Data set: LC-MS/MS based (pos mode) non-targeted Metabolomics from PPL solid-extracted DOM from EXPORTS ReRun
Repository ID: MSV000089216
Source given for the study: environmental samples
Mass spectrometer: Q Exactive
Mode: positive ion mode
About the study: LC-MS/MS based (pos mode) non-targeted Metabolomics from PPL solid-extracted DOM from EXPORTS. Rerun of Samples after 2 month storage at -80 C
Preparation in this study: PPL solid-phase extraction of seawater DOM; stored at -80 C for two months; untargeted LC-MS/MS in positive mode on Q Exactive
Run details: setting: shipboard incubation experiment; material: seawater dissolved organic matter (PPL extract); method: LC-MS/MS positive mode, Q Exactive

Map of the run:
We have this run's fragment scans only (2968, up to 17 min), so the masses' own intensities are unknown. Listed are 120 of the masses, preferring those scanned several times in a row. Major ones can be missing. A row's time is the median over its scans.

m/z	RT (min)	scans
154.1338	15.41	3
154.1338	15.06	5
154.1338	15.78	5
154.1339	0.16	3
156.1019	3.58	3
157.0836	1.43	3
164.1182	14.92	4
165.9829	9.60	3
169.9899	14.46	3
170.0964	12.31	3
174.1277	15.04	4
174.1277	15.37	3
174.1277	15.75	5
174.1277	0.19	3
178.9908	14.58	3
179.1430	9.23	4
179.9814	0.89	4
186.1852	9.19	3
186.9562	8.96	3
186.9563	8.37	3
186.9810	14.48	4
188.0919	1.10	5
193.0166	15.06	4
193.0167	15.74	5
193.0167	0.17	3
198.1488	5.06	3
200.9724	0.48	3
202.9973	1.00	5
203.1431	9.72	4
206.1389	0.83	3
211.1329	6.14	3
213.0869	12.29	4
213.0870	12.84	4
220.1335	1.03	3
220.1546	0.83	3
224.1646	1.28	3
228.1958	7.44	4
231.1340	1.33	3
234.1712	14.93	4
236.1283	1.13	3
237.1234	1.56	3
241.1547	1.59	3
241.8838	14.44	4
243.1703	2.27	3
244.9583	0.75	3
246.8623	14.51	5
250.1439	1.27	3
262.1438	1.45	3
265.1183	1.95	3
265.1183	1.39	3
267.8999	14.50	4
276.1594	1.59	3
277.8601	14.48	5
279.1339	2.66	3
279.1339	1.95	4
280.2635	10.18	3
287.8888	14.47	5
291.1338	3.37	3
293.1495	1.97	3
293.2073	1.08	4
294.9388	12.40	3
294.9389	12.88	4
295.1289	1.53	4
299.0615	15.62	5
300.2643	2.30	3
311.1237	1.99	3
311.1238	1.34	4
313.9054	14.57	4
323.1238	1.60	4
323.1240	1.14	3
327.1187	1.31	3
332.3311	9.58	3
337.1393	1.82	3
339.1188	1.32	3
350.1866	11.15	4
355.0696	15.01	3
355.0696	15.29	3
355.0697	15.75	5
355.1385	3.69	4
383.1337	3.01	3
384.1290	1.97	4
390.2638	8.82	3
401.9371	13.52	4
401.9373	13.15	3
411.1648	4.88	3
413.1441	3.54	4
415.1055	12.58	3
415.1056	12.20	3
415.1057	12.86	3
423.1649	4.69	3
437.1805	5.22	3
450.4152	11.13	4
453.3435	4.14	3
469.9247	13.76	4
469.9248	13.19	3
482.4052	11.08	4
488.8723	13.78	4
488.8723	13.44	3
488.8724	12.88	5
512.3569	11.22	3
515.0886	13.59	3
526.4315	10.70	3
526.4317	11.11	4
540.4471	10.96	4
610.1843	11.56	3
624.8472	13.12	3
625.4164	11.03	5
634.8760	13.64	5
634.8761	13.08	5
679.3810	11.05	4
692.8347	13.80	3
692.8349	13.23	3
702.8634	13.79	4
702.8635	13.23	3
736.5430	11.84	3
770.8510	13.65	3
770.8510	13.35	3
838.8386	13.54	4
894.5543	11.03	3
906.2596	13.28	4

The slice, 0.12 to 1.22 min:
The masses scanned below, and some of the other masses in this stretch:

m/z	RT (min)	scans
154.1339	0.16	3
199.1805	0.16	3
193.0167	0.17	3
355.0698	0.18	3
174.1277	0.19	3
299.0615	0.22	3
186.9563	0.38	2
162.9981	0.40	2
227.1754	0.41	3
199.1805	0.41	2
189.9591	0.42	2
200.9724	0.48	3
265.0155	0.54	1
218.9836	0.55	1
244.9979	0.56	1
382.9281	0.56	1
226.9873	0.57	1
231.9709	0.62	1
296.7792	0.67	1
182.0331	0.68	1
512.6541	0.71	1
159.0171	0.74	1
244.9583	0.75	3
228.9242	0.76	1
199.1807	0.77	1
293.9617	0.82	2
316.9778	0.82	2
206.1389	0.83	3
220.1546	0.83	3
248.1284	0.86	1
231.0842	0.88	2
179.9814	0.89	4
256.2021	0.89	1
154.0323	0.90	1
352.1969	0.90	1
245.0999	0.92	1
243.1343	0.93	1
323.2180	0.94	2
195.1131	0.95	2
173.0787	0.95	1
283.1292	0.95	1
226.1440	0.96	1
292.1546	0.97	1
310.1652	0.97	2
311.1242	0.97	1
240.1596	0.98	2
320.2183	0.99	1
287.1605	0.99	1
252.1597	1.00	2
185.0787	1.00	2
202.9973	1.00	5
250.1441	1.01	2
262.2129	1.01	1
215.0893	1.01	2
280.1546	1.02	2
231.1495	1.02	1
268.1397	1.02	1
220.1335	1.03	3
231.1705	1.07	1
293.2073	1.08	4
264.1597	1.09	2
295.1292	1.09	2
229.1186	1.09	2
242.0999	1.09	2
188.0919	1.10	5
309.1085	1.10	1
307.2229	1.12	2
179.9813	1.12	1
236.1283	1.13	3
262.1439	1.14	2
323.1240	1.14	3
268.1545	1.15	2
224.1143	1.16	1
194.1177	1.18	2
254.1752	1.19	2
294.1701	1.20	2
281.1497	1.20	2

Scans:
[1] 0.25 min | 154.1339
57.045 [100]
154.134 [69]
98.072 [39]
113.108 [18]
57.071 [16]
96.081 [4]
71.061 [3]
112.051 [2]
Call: C8H16N3+; most likely C8H15N3 as [M+H]+. No structure assigned.
Peaks: m/z 154.134 C8H16N3+ precursor; m/z 113.108 C6H13N2+ loss of C2H3N; m/z 98.072 C4H8N3+ loss of C4H8; m/z 96.081 C6H10N+ loss of C2H6N2; m/z 57.071 C4H9+ loss of C4H7N3; m/z 57.045 C2H5N2+ loss of C6H11N

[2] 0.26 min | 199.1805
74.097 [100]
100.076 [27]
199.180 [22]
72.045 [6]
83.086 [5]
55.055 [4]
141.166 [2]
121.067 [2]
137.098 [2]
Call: C11H23N2O+; most likely C11H22N2O as [M+H]+. No structure assigned. Class: Organic carbonic acids and derivatives.
Ranked candidates for C11H22N2O [M+H]+: 3-cyclohexyl-1,1-diethylurea, CCN(CC)C(=O)NC1CCCCC1, p=0.20; something else, p=0.80
Peaks: m/z 199.180 C11H23N2O+ precursor; m/z 100.076 C5H10NO+ loss of C6H13N; m/z 83.086 C6H11+ loss of C5H12N2O; m/z 74.097 C4H12N+ loss of C7H11NO; m/z 72.045 C3H6NO+ loss of C8H17N

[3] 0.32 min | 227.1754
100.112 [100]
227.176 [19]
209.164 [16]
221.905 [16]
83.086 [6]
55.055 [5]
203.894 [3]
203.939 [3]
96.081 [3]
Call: The ion is C12H23N2O2+.
Ranked candidates for C12H22N2O2 [M+H]+: 1,8-diazacyclotetradecane-2,7-dione, O=C1CCCCC(=O)NCCCCCCN1, p=0.40; something else, p=0.60
Peaks: m/z 227.176 C12H23N2O2+ precursor; m/z 209.164 C12H21N2O+ loss of H2O; m/z 100.112 C6H14N+ loss of C6H9NO2; m/z 83.086 C6H11+ loss of C6H12N2O2; m/z 55.055 C4H7+ loss of C8H16N2O2

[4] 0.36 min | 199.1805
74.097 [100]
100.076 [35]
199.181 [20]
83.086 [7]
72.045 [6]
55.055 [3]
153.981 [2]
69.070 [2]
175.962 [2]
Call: C11H23N2O+; most likely C11H22N2O as [M+H]+. No structure assigned. Class: Organic carbonic acids and derivatives.
Ranked candidates for C11H22N2O [M+H]+: 3-cyclohexyl-1,1-diethylurea, CCN(CC)C(=O)NC1CCCCC1, p=0.20; something else, p=0.80
Peaks: m/z 199.181 C11H23N2O+ precursor; m/z 100.076 C5H10NO+ loss of C6H13N; m/z 83.086 C6H11+ loss of C5H12N2O; m/z 74.097 C4H12N+ loss of C7H11NO; m/z 72.045 C3H6NO+ loss of C8H17N

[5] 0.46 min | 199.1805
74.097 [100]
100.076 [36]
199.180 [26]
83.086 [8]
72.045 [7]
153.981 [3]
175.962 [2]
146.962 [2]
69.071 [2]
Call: C11H23N2O+; most likely C11H22N2O as [M+H]+. No structure assigned. Class: Organic carbonic acids and derivatives.
Ranked candidates for C11H22N2O [M+H]+: 3-cyclohexyl-1,1-diethylurea, CCN(CC)C(=O)NC1CCCCC1, p=0.20; something else, p=0.80
Peaks: m/z 199.180 C11H23N2O+ precursor; m/z 100.076 C5H10NO+ loss of C6H13N; m/z 83.086 C6H11+ loss of C5H12N2O; m/z 74.097 C4H12N+ loss of C7H11NO; m/z 72.045 C3H6NO+ loss of C8H17N

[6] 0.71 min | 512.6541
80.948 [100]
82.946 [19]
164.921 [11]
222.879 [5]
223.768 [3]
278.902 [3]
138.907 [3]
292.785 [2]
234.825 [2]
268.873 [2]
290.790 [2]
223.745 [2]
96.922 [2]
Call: Likely inorganic or metal-containing ion.

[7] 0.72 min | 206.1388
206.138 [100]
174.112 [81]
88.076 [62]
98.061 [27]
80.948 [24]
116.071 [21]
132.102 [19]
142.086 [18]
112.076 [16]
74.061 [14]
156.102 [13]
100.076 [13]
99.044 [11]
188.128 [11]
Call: The ion is C9H20NO4+.
Peaks: m/z 206.138 C9H20NO4+ precursor; m/z 188.128 C9H18NO3+ loss of H2O; m/z 174.112 C8H16NO3+ loss of CH4O; m/z 156.102 C8H14NO2+; m/z 142.086 C7H12NO2+; m/z 132.102 C6H14NO2+ loss of C3H6O2; m/z 116.071 C5H10NO2+ loss of C4H10O2; m/z 112.076 C6H10NO+; m/z 100.076 C5H10NO+ loss of C4H10O3; m/z 99.044 C5H7O2+; m/z 98.061 C5H8NO+; m/z 88.076 C4H10NO+ loss of C5H10O3; m/z 74.061 C3H8NO+ loss of C6H12O3

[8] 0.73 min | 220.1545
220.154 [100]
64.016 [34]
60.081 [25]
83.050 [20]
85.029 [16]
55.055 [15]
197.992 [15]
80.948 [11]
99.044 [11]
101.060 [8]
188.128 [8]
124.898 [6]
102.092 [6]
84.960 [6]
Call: The ion is C10H22NO4+.
Ranked candidates for C10H22NO4 [M]+: COC1OC(C)C(O)C([N+](C)(C)C)C1O, p=0.28; COC1OC(C)C(O)C(O)C1[N+](C)(C)C (in silico), p=0.04; something else, p=0.68
Peaks: m/z 220.154 C10H22NO4+ precursor; m/z 188.128 C9H18NO3+ loss of CH4O; m/z 102.092 C5H12NO+ loss of C5H10O3; m/z 101.060 C5H9O2+ loss of C5H13NO2; m/z 99.044 C5H7O2+; m/z 85.029 C4H5O2+; m/z 83.050 C5H7O+; m/z 60.081 C3H10N+ loss of C7H12O4; m/z 55.055 C4H7+ loss of C6H15NO4

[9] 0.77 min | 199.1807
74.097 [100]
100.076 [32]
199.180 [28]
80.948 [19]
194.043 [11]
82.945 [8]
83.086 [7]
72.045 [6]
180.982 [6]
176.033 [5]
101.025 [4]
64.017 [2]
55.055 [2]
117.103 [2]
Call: C11H23N2O+; most likely C11H22N2O as [M+H]+. No structure assigned.
Ranked candidates for C11H22N2O [M+H]+: 3-cyclohexyl-1,1-diethylurea, CCN(CC)C(=O)NC1CCCCC1, p=0.20; something else, p=0.80
Peaks: m/z 199.180 C11H23N2O+ precursor; m/z 100.076 C5H10NO+ loss of C6H13N; m/z 83.086 C6H11+ loss of C5H12N2O; m/z 74.097 C4H12N+ loss of C7H11NO; m/z 72.045 C3H6NO+ loss of C8H17N

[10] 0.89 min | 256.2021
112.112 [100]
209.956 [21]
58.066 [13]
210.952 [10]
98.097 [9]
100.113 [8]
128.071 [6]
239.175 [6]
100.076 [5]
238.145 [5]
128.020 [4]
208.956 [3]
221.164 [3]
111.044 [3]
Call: C13H26N3O2+; most likely C13H25N3O2 as [M+H]+. No structure assigned.
Peaks: m/z 239.175 C13H23N2O2+ loss of NH3; m/z 128.071 C6H10NO2+ loss of C7H16N2; m/z 112.112 C7H14N+ loss of C6H12N2O2; m/z 100.113 C6H14N+ loss of C7H12N2O2; m/z 100.076 C5H10NO+ loss of C8H16N2O; m/z 98.097 C6H12N+ loss of C7H14N2O2; m/z 58.066 C3H8N+ loss of C10H18N2O2

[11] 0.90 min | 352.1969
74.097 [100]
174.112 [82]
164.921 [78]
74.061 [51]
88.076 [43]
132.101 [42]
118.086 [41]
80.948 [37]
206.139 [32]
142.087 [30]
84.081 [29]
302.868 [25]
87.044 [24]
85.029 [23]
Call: C15H30NO8+; most likely C15H29NO8 as [M+H]+. No structure assigned.
Ranked candidates for C15H29NO8 [M+H]+: COC1OC(C)C(OC2OC(C)C(O)C(O)C2O)C(N(C)C)C1O (in silico), p=0.10; COC1OC(C)C(O)C(O)C1OC1OC(C)C(O)C(N(C)C)C1O (in silico), p=0.03; something else, p=0.87
Peaks: m/z 206.139 C9H20NO4+ loss of C6H10O4; m/z 174.112 C8H16NO3+ loss of C7H14O5; m/z 142.087 C7H12NO2+; m/z 132.101 C6H14NO2+; m/z 118.086 C5H12NO2+; m/z 88.076 C4H10NO+; m/z 87.044 C4H7O2+; m/z 85.029 C4H5O2+; m/z 84.081 C5H10N+; m/z 74.097 C4H12N+; m/z 74.061 C3H8NO+

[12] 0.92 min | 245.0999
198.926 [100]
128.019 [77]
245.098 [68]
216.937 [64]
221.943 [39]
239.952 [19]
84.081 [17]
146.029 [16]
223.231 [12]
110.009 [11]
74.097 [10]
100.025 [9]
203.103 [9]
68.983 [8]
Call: Small ions: 84.081 C5H10N+, 74.097 C4H12N+. Formula: undetermined. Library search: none.

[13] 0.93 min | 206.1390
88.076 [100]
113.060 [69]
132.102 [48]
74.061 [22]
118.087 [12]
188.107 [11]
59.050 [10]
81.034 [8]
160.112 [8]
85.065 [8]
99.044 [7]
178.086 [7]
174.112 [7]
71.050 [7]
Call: Tentative composition C9H20NO4+.
Peaks: m/z 174.112 C8H16NO3+ loss of CH4O; m/z 132.102 C6H14NO2+ loss of C3H6O2; m/z 118.087 C5H12NO2+ loss of C4H8O2; m/z 113.060 C6H9O2+; m/z 99.044 C5H7O2+; m/z 88.076 C4H10NO+ loss of C5H10O3; m/z 85.065 C5H9O+ loss of C4H11NO3; m/z 81.034 C5H5O+; m/z 74.061 C3H8NO+ loss of C6H12O3; m/z 71.050 C4H7O+ loss of C5H13NO3; m/z 59.050 C3H7O+ loss of C6H13NO3

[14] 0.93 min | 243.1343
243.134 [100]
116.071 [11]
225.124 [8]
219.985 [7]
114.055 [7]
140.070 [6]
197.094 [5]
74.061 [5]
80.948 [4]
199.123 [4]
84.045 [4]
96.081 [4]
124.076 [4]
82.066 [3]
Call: Tentative composition C11H19N2O4+.
Peaks: m/z 243.134 C11H19N2O4+ precursor; m/z 225.124 C11H17N2O3+ loss of H2O; m/z 197.094 C9H13N2O3+ loss of C2H6O; m/z 140.070 C7H10NO2+ loss of C4H9NO2; m/z 124.076 C7H10NO+ loss of C4H9NO3; m/z 116.071 C5H10NO2+ loss of C6H9NO2; m/z 114.055 C5H8NO2+ loss of C6H11NO2; m/z 96.081 C6H10N+ loss of C5H9NO4; m/z 84.045 C4H6NO+ loss of C7H13NO3; m/z 82.066 C5H8N+ loss of C6H11NO4; m/z 74.061 C3H8NO+ loss of C8H11NO3

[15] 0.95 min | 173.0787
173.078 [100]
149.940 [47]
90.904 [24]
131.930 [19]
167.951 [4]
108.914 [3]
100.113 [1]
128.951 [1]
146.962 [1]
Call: Tentative composition C6H14NaO4+.

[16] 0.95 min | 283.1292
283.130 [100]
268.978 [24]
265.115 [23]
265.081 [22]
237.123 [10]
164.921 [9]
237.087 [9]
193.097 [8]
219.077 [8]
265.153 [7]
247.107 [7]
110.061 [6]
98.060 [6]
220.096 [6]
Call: Tentative composition C13H19N2O5+. This scan alone may not settle the call.

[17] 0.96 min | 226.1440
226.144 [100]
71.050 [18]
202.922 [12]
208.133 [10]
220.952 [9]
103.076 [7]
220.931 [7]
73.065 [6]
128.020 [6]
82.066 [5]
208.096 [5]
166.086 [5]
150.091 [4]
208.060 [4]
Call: C12H20NO3+; most likely C12H19NO3 as [M+H]+. No structure assigned.
Peaks: m/z 226.144 C12H20NO3+ precursor; m/z 208.133 C12H18NO2+ loss of H2O; m/z 166.086 C9H12NO2+ loss of C3H8O; m/z 150.091 C9H12NO+ loss of C3H8O2; m/z 103.076 C5H11O2+ loss of C7H9NO; m/z 82.066 C5H8N+ loss of C7H12O3; m/z 73.065 C4H9O+ loss of C8H11NO2; m/z 71.050 C4H7O+ loss of C8H13NO2

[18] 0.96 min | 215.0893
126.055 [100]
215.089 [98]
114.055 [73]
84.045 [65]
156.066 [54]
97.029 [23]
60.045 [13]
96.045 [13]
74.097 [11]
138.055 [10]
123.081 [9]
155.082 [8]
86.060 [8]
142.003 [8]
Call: Small ions: 156.066 C7H10NO3+, 155.082 C7H11N2O2+, 138.055 C7H8NO2+, 96.045 C5H6NO+, 86.060 C4H8NO+, 84.045 C4H6NO+. Formula: undetermined. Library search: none.

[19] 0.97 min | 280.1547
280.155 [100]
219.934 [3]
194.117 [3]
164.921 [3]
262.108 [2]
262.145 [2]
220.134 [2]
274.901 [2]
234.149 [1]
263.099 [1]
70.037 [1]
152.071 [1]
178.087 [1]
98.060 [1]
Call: Tentative composition C15H22NO4+.
Peaks: m/z 280.155 C15H22NO4+ precursor; m/z 262.145 C15H20NO3+ loss of H2O; m/z 234.149 C14H20NO2+ loss of CH2O2; m/z 220.134 C13H18NO2+ loss of C2H4O2; m/z 194.117 C11H16NO2+ loss of C4H6O2; m/z 178.087 C10H12NO2+ loss of C5H10O2; m/z 152.071 C8H10NO2+ loss of C7H12O2; m/z 98.060 C5H8NO+ loss of C10H14O3

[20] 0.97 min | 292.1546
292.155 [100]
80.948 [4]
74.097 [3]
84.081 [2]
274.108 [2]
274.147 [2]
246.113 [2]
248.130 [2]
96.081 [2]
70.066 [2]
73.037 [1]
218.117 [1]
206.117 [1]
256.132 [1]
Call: The ion is C16H22NO4+. This scan alone may not settle the call.

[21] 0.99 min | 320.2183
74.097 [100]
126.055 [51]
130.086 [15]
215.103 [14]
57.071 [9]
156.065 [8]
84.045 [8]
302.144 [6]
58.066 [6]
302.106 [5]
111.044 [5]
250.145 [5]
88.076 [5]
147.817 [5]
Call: Small ions: 130.086 C6H12NO2+, 126.055 C6H8NO2+, 111.044 C6H7O2+, 84.045 C4H6NO+, 74.097 C4H12N+, 58.066 C3H8N+. Tentative formulas, best first: C14H30N3O5+, score 0.26. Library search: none.

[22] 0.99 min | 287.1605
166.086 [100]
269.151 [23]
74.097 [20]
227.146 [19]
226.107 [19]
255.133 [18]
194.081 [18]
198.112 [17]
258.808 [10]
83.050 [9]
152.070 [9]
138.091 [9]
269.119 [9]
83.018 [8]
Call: Losses from the precursor: H2O to 269.151. Tentative formulas, best first: C13H23N2O5+, score 0.85. The first would be C13H22N2O5 as [M+H]+. Assuming C13H23N2O5+: assigned product ions: 269.151 C13H21N2O4+, 226.107 C11H16NO4+, 198.112 C10H16NO3+, 194.081 C10H12NO3+, 166.086 C9H12NO2+, 152.070 C8H10NO2+, 138.091 C8H12NO+, 83.050 C5H7O+, 74.097 C4H12N+. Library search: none.

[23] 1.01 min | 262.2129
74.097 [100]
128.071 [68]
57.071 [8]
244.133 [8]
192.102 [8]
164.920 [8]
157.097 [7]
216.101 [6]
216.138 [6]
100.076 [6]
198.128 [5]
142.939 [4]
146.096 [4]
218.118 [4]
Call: Small ions: 100.076 C5H10NO+, 74.097 C4H12N+. Formula: undetermined. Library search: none.

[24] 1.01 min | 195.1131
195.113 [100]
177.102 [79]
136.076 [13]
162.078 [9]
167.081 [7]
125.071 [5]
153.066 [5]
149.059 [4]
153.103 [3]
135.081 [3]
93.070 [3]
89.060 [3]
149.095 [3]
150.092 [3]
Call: The ion is C10H15N2O2+.
Peaks: m/z 195.113 C10H15N2O2+ precursor; m/z 177.102 C10H13N2O+ loss of H2O; m/z 167.081 C8H11N2O2+ loss of C2H4; m/z 153.103 C8H13N2O+ loss of C2H2O; m/z 153.066 C7H9N2O2+ loss of C3H6; m/z 136.076 C8H10NO+ loss of C2H5NO; m/z 135.081 C9H11O+ loss of CH4N2O; m/z 125.071 C6H9N2O+ loss of C4H6O; m/z 93.070 C7H9+ loss of C3H6N2O2

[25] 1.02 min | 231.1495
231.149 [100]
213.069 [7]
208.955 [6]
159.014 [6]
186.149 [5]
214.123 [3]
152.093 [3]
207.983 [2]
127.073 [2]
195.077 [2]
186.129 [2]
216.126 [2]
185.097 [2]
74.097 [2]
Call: Losses from the precursor: NH3 to 214.123, CH3NO to 186.129. Formula: undetermined. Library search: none.

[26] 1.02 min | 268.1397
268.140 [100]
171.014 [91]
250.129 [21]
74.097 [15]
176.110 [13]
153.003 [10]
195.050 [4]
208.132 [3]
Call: Losses from the precursor: H2O to 250.129. Small ions: 74.097 C4H12N+. Formula: undetermined. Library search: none.

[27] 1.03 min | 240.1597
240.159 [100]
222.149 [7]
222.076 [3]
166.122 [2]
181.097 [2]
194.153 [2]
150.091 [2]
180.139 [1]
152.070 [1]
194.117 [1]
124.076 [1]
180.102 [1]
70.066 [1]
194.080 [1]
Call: The ion is C13H22NO3+.
Peaks: m/z 240.159 C13H22NO3+ precursor; m/z 222.149 C13H20NO2+ loss of H2O; m/z 194.117 C11H16NO2+ loss of C2H6O; m/z 180.139 C11H18NO+ loss of C2H4O2; m/z 180.102 C10H14NO2+ loss of C3H8O; m/z 166.122 C10H16NO+ loss of C3H6O2; m/z 152.070 C8H10NO2+ loss of C5H12O; m/z 124.076 C7H10NO+ loss of C6H12O2; m/z 70.066 C4H8N+ loss of C9H14O3

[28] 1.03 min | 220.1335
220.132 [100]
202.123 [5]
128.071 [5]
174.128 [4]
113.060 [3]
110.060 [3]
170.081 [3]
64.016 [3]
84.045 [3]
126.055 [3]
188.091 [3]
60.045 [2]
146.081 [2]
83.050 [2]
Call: The ion is C13H18NO2+.
Peaks: m/z 220.132 C13H18NO2+ precursor; m/z 202.123 C13H16NO+ loss of H2O; m/z 174.128 C12H16N+ loss of CH2O2; m/z 128.071 C6H10NO2+ loss of C7H8; m/z 126.055 C6H8NO2+ loss of C7H10; m/z 113.060 C6H9O2+ loss of C7H9N; m/z 110.060 C6H8NO+ loss of C7H10O; m/z 84.045 C4H6NO+ loss of C9H12O; m/z 83.050 C5H7O+ loss of C8H11NO; m/z 60.045 C2H6NO+ loss of C11H12O

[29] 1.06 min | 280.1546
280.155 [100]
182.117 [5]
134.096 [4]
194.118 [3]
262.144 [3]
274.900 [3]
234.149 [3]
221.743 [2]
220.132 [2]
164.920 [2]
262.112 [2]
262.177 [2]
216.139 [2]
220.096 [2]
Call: The ion is C15H22NO4+.
Peaks: m/z 280.155 C15H22NO4+ precursor; m/z 262.144 C15H20NO3+ loss of H2O; m/z 234.149 C14H20NO2+ loss of CH2O2; m/z 220.096 C12H14NO3+ loss of C3H8O; m/z 216.139 C14H18NO+ loss of CH2O2 + H2O; m/z 194.118 C11H16NO2+ loss of C4H6O2; m/z 182.117 C10H16NO2+ loss of C5H6O2; m/z 134.096 C9H12N+ loss of C6H10O4

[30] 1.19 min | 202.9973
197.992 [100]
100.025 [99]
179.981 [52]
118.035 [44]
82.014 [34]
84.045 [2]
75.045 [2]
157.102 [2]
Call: Likely magnesium adduct ion: MgC4H7N2O4S+.

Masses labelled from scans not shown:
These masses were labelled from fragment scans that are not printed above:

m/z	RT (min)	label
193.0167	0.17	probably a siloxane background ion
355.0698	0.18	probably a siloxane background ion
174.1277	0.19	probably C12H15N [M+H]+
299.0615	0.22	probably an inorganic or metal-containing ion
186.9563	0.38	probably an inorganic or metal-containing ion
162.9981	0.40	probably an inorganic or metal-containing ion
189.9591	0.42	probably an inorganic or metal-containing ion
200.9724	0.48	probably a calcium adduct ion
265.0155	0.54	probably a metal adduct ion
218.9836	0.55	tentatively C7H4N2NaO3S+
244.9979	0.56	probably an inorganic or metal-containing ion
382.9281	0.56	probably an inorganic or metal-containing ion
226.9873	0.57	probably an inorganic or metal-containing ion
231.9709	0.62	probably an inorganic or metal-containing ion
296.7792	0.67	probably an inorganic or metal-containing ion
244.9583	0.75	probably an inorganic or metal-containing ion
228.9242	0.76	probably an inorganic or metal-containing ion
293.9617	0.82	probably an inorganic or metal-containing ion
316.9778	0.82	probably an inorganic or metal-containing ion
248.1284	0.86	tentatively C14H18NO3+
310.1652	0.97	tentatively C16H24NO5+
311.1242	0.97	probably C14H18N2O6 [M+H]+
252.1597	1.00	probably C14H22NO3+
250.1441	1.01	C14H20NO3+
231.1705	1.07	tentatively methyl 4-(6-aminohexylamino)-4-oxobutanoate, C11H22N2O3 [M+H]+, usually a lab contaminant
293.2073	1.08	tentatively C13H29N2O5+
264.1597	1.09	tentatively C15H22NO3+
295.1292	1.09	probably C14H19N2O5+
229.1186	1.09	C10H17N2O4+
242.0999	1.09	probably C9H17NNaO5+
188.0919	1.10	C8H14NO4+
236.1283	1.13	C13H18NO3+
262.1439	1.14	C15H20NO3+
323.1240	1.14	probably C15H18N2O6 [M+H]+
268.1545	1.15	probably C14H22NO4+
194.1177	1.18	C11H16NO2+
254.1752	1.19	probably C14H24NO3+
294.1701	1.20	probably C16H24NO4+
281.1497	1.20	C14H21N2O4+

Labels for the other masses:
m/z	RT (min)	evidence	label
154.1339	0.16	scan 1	probably C8H15N3 [M+H]+
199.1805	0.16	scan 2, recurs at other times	probably C11H22N2O [M+H]+ (perhaps background, or a peak's tail)
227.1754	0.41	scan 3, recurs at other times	C12H23N2O2+ (perhaps background, or a peak's tail)
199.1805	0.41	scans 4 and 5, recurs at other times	probably C11H22N2O [M+H]+ (perhaps background, or a peak's tail)
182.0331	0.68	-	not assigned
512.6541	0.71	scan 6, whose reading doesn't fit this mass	not assigned
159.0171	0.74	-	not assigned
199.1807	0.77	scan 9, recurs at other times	probably C11H22N2O [M+H]+ (perhaps background, or a peak's tail)
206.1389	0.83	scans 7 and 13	C9H20NO4+
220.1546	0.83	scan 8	C10H22NO4+
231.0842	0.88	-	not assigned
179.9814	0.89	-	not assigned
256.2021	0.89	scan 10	probably C13H25N3O2 [M+H]+
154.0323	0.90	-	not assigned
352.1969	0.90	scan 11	probably C15H29NO8 [M+H]+
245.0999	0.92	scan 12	not assigned
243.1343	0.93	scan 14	tentatively C11H19N2O4+
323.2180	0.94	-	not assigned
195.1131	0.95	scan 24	C10H15N2O2+
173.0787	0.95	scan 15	tentatively C6H14NaO4+
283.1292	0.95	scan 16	tentatively C13H19N2O5+
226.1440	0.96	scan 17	probably C12H19NO3 [M+H]+
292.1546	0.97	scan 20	probably C16H22NO4+
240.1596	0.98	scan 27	C13H22NO3+
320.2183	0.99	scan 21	not assigned
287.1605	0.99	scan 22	not assigned
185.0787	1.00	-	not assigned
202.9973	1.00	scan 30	probably a magnesium adduct ion
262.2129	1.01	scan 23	not assigned
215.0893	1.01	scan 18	not assigned
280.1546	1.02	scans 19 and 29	tentatively C15H22NO4+
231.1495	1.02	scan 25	not assigned
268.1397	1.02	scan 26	not assigned
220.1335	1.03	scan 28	C13H18NO2+
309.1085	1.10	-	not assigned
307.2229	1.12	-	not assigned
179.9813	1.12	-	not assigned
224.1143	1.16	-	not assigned